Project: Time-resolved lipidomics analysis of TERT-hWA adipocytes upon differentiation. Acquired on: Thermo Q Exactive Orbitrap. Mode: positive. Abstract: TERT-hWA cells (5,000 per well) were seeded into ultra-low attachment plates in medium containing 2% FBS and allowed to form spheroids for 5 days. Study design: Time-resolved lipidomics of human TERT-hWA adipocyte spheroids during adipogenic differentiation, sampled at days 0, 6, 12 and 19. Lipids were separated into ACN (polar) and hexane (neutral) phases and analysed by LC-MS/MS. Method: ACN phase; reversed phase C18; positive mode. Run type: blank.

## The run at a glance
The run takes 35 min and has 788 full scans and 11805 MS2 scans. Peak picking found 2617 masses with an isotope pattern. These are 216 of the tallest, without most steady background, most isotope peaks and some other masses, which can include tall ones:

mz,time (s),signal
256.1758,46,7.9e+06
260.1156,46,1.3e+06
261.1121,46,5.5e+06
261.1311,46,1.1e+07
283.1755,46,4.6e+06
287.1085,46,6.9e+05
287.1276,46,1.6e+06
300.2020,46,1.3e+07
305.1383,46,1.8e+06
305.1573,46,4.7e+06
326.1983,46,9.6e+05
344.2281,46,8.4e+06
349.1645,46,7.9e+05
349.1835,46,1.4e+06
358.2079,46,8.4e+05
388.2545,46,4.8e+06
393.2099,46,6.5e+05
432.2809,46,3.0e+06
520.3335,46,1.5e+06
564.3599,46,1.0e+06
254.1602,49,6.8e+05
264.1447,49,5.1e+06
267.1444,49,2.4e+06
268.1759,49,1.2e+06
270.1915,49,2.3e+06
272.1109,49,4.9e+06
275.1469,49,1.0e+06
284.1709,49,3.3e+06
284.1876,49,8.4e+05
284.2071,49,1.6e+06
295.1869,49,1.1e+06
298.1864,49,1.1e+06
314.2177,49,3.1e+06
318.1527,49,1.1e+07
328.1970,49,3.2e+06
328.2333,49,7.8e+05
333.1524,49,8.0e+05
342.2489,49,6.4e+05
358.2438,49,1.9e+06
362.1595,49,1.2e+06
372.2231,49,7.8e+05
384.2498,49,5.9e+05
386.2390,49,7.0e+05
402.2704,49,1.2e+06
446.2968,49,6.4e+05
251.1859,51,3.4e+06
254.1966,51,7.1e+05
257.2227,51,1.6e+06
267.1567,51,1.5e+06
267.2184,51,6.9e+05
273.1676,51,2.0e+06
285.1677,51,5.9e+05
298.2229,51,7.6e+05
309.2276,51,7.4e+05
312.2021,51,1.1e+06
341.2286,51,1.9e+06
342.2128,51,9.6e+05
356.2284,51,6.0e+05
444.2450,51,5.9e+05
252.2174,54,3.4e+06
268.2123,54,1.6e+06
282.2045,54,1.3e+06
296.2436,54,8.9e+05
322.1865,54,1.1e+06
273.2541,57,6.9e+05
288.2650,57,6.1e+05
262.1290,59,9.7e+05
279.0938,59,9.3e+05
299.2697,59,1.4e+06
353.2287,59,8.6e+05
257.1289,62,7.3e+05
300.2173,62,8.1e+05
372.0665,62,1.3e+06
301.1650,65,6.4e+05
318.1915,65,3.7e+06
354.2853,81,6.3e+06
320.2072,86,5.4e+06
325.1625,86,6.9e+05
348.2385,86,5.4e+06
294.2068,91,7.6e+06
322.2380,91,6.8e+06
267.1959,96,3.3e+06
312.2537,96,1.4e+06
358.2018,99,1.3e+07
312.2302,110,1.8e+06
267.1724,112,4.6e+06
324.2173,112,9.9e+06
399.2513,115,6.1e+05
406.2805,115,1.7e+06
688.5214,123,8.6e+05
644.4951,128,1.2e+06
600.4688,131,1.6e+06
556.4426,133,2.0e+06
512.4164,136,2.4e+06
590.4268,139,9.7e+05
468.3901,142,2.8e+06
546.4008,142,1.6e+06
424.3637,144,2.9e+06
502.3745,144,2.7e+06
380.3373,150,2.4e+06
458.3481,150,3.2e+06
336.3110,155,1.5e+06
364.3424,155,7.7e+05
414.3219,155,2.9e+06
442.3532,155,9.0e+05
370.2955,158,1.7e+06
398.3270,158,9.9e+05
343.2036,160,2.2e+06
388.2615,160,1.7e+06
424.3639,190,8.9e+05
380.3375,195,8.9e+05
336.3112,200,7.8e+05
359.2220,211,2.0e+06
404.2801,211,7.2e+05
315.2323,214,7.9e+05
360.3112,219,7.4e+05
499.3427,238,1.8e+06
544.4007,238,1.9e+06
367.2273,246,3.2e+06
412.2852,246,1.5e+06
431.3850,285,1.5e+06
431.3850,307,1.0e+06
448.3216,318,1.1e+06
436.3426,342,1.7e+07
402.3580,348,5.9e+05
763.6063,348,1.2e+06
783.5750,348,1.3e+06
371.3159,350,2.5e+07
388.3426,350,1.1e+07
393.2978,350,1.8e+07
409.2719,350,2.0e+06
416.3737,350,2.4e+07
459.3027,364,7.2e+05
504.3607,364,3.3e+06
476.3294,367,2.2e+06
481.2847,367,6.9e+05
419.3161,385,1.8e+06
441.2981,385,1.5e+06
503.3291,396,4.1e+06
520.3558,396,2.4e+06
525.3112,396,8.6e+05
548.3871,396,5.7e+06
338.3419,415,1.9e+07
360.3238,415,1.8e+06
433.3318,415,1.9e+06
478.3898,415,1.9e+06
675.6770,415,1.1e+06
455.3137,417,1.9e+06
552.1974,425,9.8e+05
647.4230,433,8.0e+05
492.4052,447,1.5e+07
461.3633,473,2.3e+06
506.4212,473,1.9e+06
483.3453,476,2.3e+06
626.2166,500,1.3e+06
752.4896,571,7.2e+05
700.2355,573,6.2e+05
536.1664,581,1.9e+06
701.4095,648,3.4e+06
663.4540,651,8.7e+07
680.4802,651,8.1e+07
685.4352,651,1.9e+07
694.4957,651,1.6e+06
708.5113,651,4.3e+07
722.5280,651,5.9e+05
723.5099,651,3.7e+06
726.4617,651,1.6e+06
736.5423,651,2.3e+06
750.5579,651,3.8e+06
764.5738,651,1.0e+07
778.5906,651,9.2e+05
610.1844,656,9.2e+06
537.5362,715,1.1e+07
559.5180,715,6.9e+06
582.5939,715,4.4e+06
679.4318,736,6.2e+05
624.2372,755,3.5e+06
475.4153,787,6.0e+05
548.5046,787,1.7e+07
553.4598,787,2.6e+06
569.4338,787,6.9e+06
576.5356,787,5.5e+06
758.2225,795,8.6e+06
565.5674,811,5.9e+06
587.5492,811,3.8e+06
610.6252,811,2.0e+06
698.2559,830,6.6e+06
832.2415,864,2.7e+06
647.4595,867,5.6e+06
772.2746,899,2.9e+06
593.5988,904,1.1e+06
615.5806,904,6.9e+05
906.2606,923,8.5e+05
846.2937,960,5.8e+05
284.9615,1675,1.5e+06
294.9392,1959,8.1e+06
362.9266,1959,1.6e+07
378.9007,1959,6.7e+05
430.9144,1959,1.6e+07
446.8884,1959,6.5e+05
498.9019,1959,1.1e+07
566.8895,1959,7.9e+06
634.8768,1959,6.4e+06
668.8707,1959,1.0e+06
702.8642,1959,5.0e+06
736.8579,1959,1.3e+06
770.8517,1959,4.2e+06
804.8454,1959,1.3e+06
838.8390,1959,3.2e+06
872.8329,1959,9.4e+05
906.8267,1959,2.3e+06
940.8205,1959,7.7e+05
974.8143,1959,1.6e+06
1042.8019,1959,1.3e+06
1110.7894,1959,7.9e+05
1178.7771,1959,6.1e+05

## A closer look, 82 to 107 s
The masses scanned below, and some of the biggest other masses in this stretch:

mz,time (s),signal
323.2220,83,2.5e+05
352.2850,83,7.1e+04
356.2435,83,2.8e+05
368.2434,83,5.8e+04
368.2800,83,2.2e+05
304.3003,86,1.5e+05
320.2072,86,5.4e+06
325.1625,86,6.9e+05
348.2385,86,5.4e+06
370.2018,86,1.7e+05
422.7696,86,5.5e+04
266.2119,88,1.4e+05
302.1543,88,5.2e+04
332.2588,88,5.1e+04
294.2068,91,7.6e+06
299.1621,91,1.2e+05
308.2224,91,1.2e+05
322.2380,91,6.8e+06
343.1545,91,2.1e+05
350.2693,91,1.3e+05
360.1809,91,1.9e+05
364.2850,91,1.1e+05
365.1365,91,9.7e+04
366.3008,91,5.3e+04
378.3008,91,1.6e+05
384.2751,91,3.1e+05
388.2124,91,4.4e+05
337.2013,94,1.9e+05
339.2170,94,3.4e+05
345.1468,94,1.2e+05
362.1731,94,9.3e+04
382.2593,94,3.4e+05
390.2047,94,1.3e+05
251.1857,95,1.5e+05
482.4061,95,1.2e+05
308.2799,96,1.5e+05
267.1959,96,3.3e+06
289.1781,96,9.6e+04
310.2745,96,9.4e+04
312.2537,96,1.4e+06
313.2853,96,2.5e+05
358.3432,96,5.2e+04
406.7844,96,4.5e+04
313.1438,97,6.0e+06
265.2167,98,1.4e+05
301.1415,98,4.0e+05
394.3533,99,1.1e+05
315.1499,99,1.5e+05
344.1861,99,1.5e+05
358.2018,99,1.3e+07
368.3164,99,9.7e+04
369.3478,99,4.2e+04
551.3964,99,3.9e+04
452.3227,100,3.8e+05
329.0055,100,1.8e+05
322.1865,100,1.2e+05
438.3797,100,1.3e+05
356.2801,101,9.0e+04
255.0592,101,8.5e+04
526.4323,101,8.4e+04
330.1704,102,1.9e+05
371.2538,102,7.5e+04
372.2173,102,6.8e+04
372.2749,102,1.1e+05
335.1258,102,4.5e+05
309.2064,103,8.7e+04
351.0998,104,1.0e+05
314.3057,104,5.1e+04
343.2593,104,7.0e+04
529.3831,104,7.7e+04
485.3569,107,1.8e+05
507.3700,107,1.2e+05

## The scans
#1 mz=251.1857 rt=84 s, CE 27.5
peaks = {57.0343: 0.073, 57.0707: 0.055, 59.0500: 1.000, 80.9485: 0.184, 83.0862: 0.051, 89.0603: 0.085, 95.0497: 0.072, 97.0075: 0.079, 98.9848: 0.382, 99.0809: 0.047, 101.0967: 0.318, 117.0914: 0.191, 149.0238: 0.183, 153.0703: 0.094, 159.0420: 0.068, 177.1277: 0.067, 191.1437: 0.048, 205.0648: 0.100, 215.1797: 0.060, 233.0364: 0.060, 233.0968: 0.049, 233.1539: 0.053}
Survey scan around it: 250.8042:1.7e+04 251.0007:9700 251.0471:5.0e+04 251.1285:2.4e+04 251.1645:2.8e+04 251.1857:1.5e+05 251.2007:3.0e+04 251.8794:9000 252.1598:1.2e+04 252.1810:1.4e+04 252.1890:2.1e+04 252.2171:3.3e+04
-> Ion C12H27O5+, likely [M+H]+ of C12H26O5; structure open. Estimated probability 0.96. Class: Organooxygen compounds.
Candidates for C12H26O5 [M+H]+, with the chance of each: Tetrapropylene glycol, CC(O)COC(C)COC(C)COC(C)CO 31%; 1-[2-[2-(2-hydroxypropoxy)propoxy]propoxy]propan-2-ol, CC(O)COCC(C)OCC(C)OCC(C)O 6%; 3-[3-[3-(3-hydroxypropoxy)propoxy]propoxy]propan-1-ol, OCCCOCCCOCCCOCCCO 5%; CC(O)COC(C)COCC(C)OCC(C)O 3%; something else 55%

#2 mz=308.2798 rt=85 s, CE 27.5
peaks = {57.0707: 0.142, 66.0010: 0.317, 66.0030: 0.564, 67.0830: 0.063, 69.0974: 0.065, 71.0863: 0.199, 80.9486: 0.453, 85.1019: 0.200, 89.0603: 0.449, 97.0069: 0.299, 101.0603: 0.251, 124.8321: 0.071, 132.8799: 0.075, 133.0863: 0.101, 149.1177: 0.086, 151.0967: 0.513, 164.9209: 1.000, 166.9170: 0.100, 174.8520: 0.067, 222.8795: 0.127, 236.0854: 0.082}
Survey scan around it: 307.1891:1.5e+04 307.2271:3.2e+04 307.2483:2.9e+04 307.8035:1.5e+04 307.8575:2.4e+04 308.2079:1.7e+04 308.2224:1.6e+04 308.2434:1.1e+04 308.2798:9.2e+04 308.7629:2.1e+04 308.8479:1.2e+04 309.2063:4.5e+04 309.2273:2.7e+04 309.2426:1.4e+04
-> Tentative composition C16H38NO4+. A better scan would help confirm this. Some main peaks are unassigned, so the spectrum may be mixed. The spectrum may be mixed.

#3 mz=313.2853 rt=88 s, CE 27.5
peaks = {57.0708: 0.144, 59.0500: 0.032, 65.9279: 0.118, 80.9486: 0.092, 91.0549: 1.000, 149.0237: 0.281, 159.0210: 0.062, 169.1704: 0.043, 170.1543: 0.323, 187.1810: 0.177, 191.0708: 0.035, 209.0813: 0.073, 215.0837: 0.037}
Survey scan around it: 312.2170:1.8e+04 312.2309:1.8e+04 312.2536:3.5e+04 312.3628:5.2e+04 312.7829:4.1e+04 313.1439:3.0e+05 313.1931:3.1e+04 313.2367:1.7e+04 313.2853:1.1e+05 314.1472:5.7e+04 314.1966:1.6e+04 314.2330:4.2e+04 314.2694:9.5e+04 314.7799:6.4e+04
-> Ion C18H37N2O2+, likely [M+H]+ of C18H36N2O2; structure open. Estimated probability 0.97.

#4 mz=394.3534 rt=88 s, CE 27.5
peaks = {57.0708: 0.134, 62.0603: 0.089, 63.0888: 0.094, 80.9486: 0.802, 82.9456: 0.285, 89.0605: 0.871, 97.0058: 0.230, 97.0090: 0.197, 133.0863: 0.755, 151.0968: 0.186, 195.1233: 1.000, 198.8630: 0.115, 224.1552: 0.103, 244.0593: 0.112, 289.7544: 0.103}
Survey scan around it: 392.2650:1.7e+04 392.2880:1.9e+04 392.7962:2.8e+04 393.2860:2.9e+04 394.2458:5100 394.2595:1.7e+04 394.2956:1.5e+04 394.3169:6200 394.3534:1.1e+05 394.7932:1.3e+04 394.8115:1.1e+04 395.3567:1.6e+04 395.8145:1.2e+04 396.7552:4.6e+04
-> Assigned product ions: 195.1233 C8H19O5+, 151.0968 C6H15O4+, 57.0708 C4H9+. Ion C21H48NO5+, likely [M+NH4]+ of C21H44O5; structure open. Estimated probability 0.89. Class: Organooxygen compounds.
Candidates for C21H44O5 [M+NH4]+, with the chance of each: 2-[2-[2-(2-tridecoxyethoxy)ethoxy]ethoxy]ethanol, CCCCCCCCCCCCCOCCOCCOCCOCCO 23%; CCCCCCCCCCCC(C)OCCOCCOCCOCCO (in silico) 4%; something else 73%

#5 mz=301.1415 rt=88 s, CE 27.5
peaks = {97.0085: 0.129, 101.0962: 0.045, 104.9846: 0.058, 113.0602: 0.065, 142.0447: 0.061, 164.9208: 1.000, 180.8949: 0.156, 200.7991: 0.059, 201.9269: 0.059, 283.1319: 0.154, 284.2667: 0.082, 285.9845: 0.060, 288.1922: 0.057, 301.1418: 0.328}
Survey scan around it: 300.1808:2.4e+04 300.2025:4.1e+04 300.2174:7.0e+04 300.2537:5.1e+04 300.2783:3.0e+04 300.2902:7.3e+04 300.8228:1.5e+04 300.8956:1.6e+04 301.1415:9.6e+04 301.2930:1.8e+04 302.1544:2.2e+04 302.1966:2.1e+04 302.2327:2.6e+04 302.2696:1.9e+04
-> Losses from the precursor: H2O to 283.1319. The ion is C16H22NaO4+. This ion alone may not settle the call. Some main peaks are unassigned, so the spectrum may be mixed.

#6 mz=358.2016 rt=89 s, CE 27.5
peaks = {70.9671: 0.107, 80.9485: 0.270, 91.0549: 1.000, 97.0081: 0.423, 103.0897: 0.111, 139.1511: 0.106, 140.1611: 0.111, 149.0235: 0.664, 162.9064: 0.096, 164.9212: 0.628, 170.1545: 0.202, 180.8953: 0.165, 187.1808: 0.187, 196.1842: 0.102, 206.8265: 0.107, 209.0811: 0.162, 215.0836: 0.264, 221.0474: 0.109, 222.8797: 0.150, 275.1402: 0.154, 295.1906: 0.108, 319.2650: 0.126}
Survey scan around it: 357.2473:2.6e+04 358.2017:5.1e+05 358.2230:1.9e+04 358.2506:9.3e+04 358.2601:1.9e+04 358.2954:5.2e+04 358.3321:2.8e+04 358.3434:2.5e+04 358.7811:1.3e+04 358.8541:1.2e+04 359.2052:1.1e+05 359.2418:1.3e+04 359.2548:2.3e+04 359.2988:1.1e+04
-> The ion is C21H28NO4+. A better scan would help confirm this. Some main peaks are unassigned, so the spectrum may be mixed.

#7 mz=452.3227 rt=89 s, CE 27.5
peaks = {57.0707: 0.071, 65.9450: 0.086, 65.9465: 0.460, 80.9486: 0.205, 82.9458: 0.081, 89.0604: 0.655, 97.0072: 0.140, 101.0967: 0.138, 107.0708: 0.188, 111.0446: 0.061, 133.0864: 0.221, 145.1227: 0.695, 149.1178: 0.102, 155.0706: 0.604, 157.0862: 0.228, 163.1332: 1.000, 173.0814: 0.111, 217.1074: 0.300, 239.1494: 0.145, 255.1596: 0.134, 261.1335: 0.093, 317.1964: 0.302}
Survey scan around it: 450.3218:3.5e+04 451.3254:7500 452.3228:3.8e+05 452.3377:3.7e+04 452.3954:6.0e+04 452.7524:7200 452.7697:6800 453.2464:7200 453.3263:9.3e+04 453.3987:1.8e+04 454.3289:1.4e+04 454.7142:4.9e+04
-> Fragment formulas: 163.1332 C8H19O3+, 155.0706 C8H11O3+, 145.1227 C8H17O2+, 89.0604 C4H9O2+. [M+NH4]+ of C22H42O8, probably Bis[2-(2-butoxyethoxy)ethyl] hexandioate, CCCCOCCOCCOC(=O)CCCCC(=O)OCCOCCOCCCC. Estimated probability 0.70.
Candidates for C22H42O8 [M+NH4]+, with the chance of each: Bis[2-(2-butoxyethoxy)ethyl] hexandioate, CCCCOCCOCCOC(=O)CCCCC(=O)OCCOCCOCCCC 70%; something else 30%

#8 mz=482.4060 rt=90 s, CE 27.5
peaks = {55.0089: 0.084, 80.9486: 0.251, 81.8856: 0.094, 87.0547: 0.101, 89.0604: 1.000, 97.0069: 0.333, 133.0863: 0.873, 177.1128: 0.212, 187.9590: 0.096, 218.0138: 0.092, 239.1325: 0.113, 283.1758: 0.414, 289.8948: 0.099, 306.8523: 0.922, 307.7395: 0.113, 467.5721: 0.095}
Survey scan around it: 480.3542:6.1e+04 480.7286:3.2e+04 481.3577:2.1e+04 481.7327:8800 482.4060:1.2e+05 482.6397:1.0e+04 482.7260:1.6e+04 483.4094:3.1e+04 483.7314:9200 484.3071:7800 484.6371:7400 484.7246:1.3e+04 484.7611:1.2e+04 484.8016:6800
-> Ion C25H56NO7+, likely [M+NH4]+ of C25H52O7; structure open. Estimated probability 0.95. Class: Organooxygen compounds.
Candidates for C25H52O7 [M+NH4]+, with the chance of each: CCCCCCCCCCCCCOCCOCCOCCOCCOCCOCCO 29%; CC(C)CCCCCCCCCCOCCOCCOCCOCCOCCOCCO 4%; CCCCCCCCCCCC(C)OCCOCCOCCOCCOCCOCCO (in silico) 4%; something else 63%

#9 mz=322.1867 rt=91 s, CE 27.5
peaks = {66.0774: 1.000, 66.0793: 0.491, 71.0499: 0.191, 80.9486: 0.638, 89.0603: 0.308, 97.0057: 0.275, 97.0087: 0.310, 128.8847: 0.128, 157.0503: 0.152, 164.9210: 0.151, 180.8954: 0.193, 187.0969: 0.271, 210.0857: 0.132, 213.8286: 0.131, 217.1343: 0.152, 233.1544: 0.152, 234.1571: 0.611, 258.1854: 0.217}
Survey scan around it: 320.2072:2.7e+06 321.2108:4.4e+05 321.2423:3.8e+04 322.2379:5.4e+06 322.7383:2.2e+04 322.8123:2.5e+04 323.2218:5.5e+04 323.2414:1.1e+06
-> By mass alone: 89.0603 C4H9O2+. Often a marker: 89.0603 (polyethylene glycol unit); isomers are possible. The spectrum may be mixed.

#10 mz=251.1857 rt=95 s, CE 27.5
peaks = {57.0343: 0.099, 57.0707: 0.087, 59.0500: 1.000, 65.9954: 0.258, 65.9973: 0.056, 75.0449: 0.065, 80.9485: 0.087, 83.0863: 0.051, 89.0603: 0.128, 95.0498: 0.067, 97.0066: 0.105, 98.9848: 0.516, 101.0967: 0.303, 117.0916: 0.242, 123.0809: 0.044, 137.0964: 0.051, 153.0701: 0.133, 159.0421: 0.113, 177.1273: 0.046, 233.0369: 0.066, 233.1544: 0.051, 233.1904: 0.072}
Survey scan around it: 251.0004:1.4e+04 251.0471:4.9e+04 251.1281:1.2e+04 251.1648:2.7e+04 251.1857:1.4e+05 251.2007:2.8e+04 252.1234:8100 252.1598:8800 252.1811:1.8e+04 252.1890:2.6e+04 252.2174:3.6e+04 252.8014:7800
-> Ion C12H27O5+, likely [M+H]+ of C12H26O5; structure open. Estimated probability 0.96. Class: Organooxygen compounds.
Candidates for C12H26O5 [M+H]+, with the chance of each: Tetrapropylene glycol, CC(O)COC(C)COC(C)COC(C)CO 31%; 1-[2-[2-(2-hydroxypropoxy)propoxy]propoxy]propan-2-ol, CC(O)COCC(C)OCC(C)OCC(C)O 6%; 3-[3-[3-(3-hydroxypropoxy)propoxy]propoxy]propan-1-ol, OCCCOCCCOCCCOCCCO 5%; CC(O)COC(C)COCC(C)OCC(C)O 3%; something else 55%

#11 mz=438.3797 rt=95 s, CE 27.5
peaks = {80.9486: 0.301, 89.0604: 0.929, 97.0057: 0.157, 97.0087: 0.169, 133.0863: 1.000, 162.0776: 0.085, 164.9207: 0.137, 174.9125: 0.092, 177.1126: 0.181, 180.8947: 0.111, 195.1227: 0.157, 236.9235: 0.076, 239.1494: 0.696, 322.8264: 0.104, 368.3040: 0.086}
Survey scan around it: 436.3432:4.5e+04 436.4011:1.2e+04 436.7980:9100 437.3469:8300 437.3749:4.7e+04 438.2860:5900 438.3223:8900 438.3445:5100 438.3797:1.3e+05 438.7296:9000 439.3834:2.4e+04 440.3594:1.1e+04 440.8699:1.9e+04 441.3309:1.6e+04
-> Ion C23H52NO6+, likely [M+NH4]+ of C23H48O6; structure open. Estimated probability 0.91. Class: Organooxygen compounds.
Candidates for C23H48O6 [M+NH4]+, with the chance of each: 2-[2-[2-[2-(2-tridecoxyethoxy)ethoxy]ethoxy]ethoxy]ethanol, CCCCCCCCCCCCCOCCOCCOCCOCCOCCO 31%; CCCCCCCCCCCC(C)OCCOCCOCCOCCOCCO (in silico) 5%; something else 64%

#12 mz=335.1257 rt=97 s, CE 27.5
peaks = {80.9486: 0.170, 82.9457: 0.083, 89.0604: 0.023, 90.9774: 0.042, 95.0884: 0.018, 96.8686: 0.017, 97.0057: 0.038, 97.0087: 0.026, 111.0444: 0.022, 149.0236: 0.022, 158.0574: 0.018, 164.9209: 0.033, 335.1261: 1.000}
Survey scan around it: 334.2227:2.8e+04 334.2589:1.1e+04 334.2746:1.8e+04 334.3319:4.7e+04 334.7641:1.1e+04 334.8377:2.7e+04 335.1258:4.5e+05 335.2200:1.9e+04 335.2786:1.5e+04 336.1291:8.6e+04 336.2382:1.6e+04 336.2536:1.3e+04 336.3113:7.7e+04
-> The ion is C19H20NaO4+. This ion alone may not settle the call.

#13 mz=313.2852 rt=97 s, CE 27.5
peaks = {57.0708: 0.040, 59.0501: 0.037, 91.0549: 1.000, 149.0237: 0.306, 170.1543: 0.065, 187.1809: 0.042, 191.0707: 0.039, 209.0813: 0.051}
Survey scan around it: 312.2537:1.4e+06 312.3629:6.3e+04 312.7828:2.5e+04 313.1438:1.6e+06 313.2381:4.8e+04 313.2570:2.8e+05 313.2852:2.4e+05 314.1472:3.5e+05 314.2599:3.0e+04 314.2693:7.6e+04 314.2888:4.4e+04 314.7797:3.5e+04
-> Fragment formulas: 187.1809 C10H23N2O+, 170.1543 C10H20NO+, 91.0549 C7H7+. Tentative composition C18H37N2O2+. Estimated probability 0.60. The spectrum may be mixed.

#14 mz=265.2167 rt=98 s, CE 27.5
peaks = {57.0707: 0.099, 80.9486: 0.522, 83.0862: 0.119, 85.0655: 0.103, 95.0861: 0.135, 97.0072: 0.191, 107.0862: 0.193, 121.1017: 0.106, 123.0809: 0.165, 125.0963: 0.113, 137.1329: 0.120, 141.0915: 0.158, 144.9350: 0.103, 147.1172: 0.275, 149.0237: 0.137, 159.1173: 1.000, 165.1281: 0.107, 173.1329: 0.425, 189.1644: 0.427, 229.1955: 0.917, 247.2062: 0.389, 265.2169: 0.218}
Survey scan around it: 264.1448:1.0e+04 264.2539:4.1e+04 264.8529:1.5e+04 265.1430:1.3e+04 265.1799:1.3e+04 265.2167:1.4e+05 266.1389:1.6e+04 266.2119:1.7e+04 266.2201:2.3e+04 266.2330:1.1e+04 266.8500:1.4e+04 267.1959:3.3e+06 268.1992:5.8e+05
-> Losses from the precursor: H2O to 247.2062, 2 H2O to 229.1955. The ion is C17H29O2+. Estimated probability 0.95.

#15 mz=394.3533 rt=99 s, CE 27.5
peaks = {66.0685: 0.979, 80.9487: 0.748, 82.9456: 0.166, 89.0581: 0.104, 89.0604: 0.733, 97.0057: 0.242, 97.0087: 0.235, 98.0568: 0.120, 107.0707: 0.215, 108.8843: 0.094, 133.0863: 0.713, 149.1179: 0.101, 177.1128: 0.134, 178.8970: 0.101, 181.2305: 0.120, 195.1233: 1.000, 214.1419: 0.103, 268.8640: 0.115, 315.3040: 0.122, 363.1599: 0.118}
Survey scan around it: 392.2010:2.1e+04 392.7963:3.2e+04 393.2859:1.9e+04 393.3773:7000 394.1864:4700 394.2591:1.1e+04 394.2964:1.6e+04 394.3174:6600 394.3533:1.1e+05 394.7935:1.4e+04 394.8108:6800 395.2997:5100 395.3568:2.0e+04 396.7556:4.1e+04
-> Tentative composition C21H48NO5+.

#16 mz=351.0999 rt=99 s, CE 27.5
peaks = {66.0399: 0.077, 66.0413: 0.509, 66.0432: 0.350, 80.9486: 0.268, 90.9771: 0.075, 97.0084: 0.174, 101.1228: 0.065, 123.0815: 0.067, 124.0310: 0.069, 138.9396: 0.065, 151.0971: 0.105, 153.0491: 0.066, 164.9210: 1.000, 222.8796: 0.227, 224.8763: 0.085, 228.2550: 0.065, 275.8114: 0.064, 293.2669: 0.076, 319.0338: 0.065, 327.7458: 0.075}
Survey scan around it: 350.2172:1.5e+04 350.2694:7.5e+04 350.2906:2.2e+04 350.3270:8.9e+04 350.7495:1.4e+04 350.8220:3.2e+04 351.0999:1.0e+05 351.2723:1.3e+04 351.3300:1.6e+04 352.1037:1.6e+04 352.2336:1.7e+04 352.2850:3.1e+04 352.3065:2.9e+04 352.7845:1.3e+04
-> The ion is C19H20KO4+. This ion alone may not settle the call. Some main peaks are unassigned, so the spectrum may be mixed.

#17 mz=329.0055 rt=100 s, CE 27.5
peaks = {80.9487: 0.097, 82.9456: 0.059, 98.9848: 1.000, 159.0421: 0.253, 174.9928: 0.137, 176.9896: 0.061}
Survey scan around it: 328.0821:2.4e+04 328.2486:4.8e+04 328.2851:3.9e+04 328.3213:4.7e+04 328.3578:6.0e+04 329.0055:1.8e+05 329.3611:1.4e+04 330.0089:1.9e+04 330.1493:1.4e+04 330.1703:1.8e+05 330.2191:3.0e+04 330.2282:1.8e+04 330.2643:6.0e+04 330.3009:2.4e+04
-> Tentative composition C9H19Cl3O4P+. The selected precursor is its M+2 isotope peak.

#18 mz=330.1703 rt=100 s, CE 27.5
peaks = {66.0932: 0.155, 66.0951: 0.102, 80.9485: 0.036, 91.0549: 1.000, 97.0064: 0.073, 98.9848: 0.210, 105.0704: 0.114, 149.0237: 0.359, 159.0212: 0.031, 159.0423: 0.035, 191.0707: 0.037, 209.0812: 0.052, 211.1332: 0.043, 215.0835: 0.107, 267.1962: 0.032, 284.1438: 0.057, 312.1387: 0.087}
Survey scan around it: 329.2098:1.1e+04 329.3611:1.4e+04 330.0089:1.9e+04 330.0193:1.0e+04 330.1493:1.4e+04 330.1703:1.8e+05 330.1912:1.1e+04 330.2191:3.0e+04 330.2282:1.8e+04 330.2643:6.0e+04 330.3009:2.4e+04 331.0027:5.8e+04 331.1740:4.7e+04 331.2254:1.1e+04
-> [M+NH4]+ of C19H20O4; a weak lead is Benzyl butyl phthalate, CCCCOC(=O)c1ccccc1C(=O)OCc1ccccc1 or something close to it. This ion alone may not settle the call. Estimated probability 0.55. The spectrum may be mixed.

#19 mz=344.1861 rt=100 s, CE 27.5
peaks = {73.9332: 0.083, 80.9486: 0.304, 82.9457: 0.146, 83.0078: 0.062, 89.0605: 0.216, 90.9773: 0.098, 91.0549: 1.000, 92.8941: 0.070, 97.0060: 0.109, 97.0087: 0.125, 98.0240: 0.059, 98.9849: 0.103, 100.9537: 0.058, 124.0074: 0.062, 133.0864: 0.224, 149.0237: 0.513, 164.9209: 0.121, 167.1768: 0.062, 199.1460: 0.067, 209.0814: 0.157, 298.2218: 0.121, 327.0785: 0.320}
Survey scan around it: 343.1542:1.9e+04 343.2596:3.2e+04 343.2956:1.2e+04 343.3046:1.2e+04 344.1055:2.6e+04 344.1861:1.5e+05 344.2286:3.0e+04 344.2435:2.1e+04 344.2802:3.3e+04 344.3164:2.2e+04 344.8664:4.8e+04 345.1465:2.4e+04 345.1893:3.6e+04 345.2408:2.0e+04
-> Tentative composition C20H26NO4+. A better scan would help confirm this. Estimated probability 0.85.

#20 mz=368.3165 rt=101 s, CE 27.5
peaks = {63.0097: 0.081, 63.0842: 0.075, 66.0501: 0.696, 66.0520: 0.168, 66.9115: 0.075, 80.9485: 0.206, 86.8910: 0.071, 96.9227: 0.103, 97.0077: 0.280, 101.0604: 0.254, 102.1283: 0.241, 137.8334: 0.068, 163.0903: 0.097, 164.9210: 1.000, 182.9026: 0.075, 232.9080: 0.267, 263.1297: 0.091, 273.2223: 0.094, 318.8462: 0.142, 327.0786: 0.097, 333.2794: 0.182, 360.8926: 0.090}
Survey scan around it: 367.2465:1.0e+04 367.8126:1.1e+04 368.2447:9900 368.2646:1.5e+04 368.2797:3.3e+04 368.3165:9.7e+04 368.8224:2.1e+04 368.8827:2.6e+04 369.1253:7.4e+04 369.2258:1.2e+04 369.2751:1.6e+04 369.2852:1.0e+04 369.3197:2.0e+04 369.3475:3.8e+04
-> Losses from the precursor: H2O + NH3 to 333.2794. By mass alone: 102.1283 C6H16N+, 101.0604 C5H9O2+.

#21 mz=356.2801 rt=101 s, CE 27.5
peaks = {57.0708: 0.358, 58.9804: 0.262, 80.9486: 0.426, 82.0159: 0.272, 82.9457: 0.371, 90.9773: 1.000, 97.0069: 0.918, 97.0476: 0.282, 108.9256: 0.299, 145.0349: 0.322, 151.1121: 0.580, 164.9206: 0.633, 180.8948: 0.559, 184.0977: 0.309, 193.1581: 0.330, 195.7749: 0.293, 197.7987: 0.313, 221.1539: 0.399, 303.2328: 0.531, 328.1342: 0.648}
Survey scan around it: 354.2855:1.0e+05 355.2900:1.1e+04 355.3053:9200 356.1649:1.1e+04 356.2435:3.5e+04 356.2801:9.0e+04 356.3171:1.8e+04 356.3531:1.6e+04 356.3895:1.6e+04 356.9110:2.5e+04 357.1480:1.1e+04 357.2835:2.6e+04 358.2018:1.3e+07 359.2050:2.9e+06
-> Tentative composition C20H38NO4+. A better scan would help confirm this. Some main peaks are unassigned, so the spectrum may be mixed. The spectrum may be mixed.

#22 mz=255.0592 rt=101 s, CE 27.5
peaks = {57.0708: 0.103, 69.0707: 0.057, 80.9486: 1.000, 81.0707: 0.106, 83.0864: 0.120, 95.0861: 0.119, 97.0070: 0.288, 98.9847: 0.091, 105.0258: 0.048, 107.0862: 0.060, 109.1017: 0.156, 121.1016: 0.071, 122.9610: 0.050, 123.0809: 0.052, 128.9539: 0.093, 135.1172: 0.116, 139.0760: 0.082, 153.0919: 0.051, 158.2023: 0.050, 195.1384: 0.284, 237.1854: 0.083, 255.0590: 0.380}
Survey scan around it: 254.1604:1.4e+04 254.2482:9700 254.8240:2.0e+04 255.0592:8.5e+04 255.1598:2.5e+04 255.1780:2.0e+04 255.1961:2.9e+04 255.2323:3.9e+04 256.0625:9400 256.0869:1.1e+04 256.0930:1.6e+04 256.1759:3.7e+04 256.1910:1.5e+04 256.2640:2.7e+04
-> No annotation. The spectrum may be mixed.

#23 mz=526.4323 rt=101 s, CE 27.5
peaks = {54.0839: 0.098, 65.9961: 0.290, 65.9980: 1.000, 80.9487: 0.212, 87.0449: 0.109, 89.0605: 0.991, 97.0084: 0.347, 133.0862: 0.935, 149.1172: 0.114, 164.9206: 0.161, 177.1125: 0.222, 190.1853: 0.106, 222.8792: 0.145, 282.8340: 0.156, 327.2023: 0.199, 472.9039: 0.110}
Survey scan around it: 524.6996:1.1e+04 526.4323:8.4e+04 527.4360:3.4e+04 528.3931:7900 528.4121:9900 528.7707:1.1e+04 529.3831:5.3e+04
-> Tentative composition C27H60NO8+. Estimated probability 0.86. Class: Organooxygen compounds.

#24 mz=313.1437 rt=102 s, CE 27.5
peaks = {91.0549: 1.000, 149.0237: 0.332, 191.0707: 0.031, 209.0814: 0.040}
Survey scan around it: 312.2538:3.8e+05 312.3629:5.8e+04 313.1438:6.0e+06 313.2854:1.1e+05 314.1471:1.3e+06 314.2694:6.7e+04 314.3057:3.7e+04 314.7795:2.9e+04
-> Fragments: 149.0237 C8H5O3+, 91.0549 C7H7+. Likely Benzyl butyl phthalate, CCCCOC(=O)c1ccccc1C(=O)OCc1ccccc1 or a close isomer (C19H20O4, [M+H]+). Estimated probability 0.83. Class: Benzene and substituted derivatives.

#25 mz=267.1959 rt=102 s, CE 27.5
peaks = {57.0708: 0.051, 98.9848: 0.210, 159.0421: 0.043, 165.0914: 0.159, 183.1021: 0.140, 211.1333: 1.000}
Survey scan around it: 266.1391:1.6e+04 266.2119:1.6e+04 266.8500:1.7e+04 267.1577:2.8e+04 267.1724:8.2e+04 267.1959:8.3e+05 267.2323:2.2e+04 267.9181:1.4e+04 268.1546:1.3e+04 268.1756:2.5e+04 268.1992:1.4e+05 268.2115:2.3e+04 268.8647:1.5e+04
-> Assigned ions: 211.1333 C12H19O3+, 183.1021 C10H15O3+, 165.0914 C10H13O2+, 57.0708 C4H9+. The ion is C16H27O3+. Estimated probability 0.99.

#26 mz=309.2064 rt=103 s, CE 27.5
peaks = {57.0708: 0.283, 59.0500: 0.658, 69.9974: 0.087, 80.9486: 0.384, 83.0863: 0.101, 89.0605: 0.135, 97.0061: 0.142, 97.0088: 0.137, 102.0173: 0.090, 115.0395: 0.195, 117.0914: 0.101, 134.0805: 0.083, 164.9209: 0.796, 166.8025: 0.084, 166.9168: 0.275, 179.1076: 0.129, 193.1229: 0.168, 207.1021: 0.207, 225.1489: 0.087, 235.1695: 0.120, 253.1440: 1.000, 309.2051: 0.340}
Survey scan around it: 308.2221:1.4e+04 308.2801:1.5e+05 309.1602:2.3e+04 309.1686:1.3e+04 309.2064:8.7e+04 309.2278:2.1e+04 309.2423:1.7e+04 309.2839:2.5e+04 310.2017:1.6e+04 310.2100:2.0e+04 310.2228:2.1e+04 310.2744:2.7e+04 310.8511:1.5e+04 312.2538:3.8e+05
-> Losses from the precursor: C4H8 to 253.1440. Tentative composition C18H29O4+. Estimated probability 0.79. The spectrum may be mixed.
Candidates for C18H28O4 [M+H]+, with the chance of each: 5-O-Methylembelin, CCCCCCCCCCCC1=C(O)C(=O)C=C(OC)C1=O 16%; something else 84%

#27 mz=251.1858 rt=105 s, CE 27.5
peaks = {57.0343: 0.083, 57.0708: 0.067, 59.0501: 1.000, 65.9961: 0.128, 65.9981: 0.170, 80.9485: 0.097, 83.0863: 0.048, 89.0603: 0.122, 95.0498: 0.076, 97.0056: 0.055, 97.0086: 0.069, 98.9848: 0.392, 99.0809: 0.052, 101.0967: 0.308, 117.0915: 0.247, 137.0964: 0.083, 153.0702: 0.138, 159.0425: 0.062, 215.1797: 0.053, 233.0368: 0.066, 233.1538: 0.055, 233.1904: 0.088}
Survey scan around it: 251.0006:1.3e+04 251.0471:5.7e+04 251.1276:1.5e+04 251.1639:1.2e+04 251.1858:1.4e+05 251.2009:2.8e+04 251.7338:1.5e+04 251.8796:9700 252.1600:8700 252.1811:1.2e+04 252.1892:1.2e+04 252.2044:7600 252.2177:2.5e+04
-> Assigned product ions: 117.0915 C6H13O2+, 101.0967 C6H13O+, 59.0501 C3H7O+. Ion C12H27O5+, likely [M+H]+ of C12H26O5; structure open. Estimated probability 0.95. Class: Organooxygen compounds.
Candidates for C12H26O5 [M+H]+, with the chance of each: Tetrapropylene glycol, CC(O)COC(C)COC(C)COC(C)CO 31%; 1-[2-[2-(2-hydroxypropoxy)propoxy]propoxy]propan-2-ol, CC(O)COCC(C)OCC(C)OCC(C)O 6%; 3-[3-[3-(3-hydroxypropoxy)propoxy]propoxy]propan-1-ol, OCCCOCCCOCCCOCCCO 5%; CC(O)COC(C)COCC(C)OCC(C)O 3%; something else 55%

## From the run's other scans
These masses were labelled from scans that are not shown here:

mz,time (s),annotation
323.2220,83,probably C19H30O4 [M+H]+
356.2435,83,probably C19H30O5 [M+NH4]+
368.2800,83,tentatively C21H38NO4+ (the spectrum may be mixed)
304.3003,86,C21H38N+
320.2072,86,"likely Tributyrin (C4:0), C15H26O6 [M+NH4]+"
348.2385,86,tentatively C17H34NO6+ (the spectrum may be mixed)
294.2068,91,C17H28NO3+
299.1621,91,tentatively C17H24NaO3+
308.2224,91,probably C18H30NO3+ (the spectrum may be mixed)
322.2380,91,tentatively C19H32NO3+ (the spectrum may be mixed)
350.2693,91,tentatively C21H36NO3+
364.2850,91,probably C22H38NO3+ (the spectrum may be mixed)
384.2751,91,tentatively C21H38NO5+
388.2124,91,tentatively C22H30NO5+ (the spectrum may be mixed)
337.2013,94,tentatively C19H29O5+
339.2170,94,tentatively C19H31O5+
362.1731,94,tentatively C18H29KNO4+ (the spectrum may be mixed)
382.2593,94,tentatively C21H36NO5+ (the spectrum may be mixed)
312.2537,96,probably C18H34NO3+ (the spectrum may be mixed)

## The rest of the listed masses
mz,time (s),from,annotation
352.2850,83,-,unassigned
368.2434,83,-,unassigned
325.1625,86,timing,probably [M+Na]+ of the molecule that gives 320.2072 (likely Tributyrin (C4:0))
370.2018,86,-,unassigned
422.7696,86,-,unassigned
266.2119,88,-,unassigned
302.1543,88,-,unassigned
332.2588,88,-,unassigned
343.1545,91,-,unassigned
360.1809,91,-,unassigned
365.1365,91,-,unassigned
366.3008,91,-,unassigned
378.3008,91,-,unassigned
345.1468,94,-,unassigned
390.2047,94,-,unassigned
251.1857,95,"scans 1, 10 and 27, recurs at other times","probably C12H26O5 [M+H]+ (perhaps background, or a peak's tail)"
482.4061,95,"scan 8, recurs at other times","probably C25H52O7 [M+NH4]+ (perhaps background, or a peak's tail)"
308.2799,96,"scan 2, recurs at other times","tentatively C16H38NO4+ (the spectrum may be mixed) (perhaps background, or a peak's tail)"
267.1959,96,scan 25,C16H27O3+
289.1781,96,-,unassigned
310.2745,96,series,"probably a PEG-type polymer or detergent, in a series 44.026 Da apart in neutral mass"
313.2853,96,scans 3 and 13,probably C18H36N2O2 [M+H]+
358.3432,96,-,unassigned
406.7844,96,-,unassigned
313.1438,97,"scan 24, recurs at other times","likely Benzyl butyl phthalate or an isomer, C19H20O4 [M+H]+, usually a lab contaminant (perhaps background, or a peak's tail)"
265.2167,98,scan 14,C17H29O2+
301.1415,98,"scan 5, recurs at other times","probably C16H22NaO4+ (the spectrum may be mixed) (perhaps background, or a peak's tail)"
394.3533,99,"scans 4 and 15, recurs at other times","probably C21H44O5 [M+NH4]+ (perhaps background, or a peak's tail)"
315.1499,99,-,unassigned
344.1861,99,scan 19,tentatively C20H26NO4+
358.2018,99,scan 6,probably C21H28NO4+ (the spectrum may be mixed)
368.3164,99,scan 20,unassigned
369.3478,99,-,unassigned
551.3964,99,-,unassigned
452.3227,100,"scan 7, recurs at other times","likely Bis[2-(2-butoxyethoxy)ethyl] hexandioate, C22H42O8 [M+NH4]+, usually a lab contaminant (perhaps background, or a peak's tail)"
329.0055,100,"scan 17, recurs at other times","perhaps an isotope peak of C9H19Cl3O4P+ (perhaps background, or a peak's tail)"
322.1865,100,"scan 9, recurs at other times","unassigned (perhaps background, or a peak's tail)"
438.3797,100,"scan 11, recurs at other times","probably C23H48O6 [M+NH4]+ (perhaps background, or a peak's tail)"
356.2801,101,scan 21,tentatively C20H38NO4+ (the spectrum may be mixed)
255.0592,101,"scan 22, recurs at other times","unassigned (perhaps background, or a peak's tail)"
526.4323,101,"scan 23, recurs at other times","tentatively C27H60NO8+ (perhaps background, or a peak's tail)"
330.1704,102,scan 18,"tentatively Benzyl butyl phthalate or an isomer, C19H20O4 [M+NH4]+ (the spectrum may be mixed), usually a lab contaminant"
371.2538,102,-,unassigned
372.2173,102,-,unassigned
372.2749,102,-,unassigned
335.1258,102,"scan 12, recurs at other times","probably C19H20NaO4+ (perhaps background, or a peak's tail)"
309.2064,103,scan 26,tentatively C18H29O4+ (the spectrum may be mixed)
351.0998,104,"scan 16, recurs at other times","probably C19H20KO4+ (the spectrum may be mixed) (perhaps background, or a peak's tail)"
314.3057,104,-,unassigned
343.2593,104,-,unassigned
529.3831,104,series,"probably a PEG-type polymer or detergent, in a series 44.026 Da apart in neutral mass"
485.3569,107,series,"probably a PEG-type polymer or detergent, in a series 44.026 Da apart in neutral mass"
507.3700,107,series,"probably a PEG-type polymer or detergent, in a series 44.026 Da apart in neutral mass"

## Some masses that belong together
- At 86 s, 2 masses probably come from one molecule, likely Tributyrin (C4:0) (C15H26O6): 320.2072 [M+NH4]+ and 325.1625 [M+Na]+.